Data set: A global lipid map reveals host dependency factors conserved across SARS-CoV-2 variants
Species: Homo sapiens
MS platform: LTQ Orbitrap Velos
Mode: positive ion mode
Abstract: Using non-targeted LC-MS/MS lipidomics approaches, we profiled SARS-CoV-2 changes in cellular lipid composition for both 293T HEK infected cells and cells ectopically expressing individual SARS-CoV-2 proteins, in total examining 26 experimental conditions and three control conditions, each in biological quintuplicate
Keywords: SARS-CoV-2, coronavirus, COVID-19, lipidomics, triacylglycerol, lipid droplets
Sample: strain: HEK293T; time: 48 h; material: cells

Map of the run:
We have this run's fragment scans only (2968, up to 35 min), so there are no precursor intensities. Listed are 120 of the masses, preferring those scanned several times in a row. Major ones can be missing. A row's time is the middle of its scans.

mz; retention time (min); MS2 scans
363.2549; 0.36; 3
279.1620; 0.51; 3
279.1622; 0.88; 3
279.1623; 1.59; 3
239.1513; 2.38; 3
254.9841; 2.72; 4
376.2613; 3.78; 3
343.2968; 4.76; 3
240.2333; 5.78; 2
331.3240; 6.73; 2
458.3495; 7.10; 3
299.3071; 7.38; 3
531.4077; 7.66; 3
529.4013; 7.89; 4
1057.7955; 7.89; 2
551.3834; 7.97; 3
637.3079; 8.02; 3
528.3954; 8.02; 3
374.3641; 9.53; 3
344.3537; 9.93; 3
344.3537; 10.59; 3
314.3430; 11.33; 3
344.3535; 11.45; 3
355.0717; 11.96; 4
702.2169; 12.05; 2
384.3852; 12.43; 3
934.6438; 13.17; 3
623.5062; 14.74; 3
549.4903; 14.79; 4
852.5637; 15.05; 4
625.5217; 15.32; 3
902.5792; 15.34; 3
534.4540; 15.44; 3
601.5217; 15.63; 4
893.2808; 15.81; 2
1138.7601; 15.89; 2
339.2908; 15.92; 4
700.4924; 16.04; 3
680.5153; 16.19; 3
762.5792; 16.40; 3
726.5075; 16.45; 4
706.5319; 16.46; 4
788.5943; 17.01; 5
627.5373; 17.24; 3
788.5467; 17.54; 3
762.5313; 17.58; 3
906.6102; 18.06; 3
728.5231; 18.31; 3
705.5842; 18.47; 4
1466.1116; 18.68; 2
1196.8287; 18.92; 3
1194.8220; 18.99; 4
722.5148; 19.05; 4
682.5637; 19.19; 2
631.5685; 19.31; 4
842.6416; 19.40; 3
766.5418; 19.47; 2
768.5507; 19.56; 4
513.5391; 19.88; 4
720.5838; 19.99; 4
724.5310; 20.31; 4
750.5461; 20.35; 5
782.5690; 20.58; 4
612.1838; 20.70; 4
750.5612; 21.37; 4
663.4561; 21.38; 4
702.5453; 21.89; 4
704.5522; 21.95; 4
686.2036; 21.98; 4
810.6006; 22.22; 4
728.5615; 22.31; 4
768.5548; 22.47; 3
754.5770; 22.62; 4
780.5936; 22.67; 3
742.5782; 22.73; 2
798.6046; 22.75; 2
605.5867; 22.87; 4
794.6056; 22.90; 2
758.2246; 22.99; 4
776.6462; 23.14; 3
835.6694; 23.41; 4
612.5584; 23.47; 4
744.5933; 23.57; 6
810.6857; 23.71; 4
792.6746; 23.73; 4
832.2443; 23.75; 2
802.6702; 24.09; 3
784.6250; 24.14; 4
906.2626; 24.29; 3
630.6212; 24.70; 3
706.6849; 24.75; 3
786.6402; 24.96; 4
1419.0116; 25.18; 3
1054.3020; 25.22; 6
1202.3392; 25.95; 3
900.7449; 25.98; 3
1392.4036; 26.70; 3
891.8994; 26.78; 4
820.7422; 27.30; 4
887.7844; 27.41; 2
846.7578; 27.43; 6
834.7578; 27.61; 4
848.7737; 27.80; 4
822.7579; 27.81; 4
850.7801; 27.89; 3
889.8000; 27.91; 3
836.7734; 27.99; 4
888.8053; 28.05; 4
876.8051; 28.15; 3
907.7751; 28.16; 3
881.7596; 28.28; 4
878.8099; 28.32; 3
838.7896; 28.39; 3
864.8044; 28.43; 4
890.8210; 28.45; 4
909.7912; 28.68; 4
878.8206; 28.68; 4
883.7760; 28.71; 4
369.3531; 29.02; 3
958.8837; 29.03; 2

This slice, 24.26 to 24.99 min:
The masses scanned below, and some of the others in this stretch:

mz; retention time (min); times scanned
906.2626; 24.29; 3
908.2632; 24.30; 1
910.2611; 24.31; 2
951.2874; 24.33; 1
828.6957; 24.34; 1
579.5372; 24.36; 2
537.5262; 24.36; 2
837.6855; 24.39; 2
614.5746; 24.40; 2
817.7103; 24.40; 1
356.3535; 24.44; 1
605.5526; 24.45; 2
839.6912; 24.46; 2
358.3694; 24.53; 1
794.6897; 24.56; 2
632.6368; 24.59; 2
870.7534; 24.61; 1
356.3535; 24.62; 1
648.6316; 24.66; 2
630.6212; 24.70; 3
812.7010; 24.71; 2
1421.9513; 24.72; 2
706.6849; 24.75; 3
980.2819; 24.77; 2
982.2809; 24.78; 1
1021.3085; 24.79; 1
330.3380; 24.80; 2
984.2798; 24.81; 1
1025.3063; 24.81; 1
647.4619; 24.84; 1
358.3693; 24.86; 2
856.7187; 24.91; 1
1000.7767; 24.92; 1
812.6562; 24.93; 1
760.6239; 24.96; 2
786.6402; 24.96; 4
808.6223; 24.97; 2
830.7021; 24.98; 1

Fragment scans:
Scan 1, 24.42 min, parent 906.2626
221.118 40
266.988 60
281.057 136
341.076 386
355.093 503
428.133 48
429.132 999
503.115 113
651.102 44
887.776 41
Reads as siloxane background ion. A better scan would help confirm this. (p = 0.93)

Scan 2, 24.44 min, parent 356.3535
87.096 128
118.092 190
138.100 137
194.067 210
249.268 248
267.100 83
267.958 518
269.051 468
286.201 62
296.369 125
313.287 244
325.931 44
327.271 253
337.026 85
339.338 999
Composition C22H46NO2+; not identified further. Some main peaks are unassigned, so the spectrum may be mixed.

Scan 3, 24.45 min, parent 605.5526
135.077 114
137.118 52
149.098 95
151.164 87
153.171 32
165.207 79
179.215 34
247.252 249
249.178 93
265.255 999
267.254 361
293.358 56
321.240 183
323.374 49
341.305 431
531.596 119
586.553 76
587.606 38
Tentative composition C39H73O4+. Some main peaks are unassigned, so the spectrum may be mixed.

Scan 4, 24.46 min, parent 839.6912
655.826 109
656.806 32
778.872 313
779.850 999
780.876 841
Tentative composition C47H95N2NaO6P+. What was isolated is the M+2 isotope of that ion.

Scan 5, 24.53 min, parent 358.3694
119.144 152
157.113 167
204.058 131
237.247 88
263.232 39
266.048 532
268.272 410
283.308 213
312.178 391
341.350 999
Tentative composition C22H48NO2+. Some main peaks are unassigned, so the spectrum may be mixed.

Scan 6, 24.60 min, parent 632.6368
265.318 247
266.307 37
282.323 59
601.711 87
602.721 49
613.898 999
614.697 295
Composition C42H82NO2+; not identified further. A better scan would help confirm this. Some main peaks are unassigned, so the spectrum may be mixed.

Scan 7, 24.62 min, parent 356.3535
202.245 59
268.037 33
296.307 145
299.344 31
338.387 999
Composition C22H46NO2+; not identified further. Some main peaks are unassigned, so the spectrum may be mixed.

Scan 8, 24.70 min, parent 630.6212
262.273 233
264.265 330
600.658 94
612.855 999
Tentative composition C42H80NO2+. Some main peaks are unassigned, so the spectrum may be mixed.

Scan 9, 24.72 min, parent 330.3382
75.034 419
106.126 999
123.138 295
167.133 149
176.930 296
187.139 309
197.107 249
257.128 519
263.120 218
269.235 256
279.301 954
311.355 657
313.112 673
Tentative composition C20H44NO2+. Some main peaks are unassigned, so the spectrum may be mixed.

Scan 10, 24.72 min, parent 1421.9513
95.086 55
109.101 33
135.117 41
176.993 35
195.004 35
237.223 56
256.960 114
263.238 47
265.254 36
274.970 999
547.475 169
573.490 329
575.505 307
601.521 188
A weak lead: CL 68:5, C77H140O17P2, [M+Na]+. Another ion of the same compound would help confirm this. (p = 0.60)

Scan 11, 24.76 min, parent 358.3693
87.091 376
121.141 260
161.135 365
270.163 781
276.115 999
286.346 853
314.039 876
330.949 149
Tentative composition C22H48NO2+. Some main peaks are unassigned, so the spectrum may be mixed.

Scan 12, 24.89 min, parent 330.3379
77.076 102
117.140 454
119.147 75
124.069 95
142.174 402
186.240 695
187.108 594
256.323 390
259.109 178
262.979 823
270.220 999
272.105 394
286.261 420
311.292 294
Tentative composition C20H44NO2+. Some main peaks are unassigned, so the spectrum may be mixed.

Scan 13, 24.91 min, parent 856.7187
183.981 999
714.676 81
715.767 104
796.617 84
Tentative composition C50H99NO7P+. A better scan would help confirm this.

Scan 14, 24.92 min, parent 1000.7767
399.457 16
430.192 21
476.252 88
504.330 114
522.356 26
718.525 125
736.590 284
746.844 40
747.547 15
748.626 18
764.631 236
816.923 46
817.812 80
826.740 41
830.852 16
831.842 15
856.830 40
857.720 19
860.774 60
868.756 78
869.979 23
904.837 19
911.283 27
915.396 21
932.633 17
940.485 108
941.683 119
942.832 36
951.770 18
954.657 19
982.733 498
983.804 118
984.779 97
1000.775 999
Tentative composition C60H107NO8P+. A better scan would help confirm this.

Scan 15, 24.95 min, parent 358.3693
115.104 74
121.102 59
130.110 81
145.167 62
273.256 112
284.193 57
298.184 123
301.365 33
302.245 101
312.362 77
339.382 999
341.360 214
Composition C22H48NO2+; not identified further.

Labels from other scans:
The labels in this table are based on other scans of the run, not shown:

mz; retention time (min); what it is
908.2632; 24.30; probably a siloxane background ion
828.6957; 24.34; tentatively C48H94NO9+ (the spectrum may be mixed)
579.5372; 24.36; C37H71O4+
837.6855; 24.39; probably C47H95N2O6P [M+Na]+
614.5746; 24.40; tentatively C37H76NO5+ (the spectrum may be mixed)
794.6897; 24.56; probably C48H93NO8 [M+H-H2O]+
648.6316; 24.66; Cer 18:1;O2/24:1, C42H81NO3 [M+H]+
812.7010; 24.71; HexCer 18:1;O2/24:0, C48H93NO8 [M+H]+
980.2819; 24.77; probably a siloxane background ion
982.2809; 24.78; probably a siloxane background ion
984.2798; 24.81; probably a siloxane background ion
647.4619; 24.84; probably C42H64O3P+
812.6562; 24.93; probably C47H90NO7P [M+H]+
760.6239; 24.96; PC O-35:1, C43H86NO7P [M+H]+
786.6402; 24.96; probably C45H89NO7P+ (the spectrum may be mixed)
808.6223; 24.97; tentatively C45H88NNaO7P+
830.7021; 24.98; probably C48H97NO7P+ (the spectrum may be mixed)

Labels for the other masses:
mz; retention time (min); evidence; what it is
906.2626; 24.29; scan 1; probably a siloxane background ion
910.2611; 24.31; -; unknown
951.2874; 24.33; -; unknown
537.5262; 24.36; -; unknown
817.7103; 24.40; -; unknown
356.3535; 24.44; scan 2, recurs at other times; probably C22H46NO2+ (the spectrum may be mixed) (perhaps background, or a peak's tail)
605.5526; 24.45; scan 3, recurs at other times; tentatively C39H73O4+ (the spectrum may be mixed) (perhaps background, or a peak's tail)
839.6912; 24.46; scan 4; perhaps an isotope peak of C47H95N2NaO6P+
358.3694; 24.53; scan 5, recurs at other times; tentatively C22H48NO2+ (the spectrum may be mixed) (perhaps background, or a peak's tail)
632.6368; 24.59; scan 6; probably C42H82NO2+ (the spectrum may be mixed)
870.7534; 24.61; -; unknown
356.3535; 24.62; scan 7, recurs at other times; probably C22H46NO2+ (the spectrum may be mixed) (perhaps background, or a peak's tail)
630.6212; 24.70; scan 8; tentatively C42H80NO2+ (the spectrum may be mixed)
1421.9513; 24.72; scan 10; tentatively CL 68:5, C77H140O17P2 [M+Na]+
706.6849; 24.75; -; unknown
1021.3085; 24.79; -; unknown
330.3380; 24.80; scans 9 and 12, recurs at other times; tentatively C20H44NO2+ (the spectrum may be mixed) (perhaps background, or a peak's tail)
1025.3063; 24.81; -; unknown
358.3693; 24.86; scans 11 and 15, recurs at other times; tentatively C22H48NO2+ (the spectrum may be mixed) (perhaps background, or a peak's tail)
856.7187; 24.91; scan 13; tentatively C50H99NO7P+
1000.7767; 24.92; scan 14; tentatively C60H107NO8P+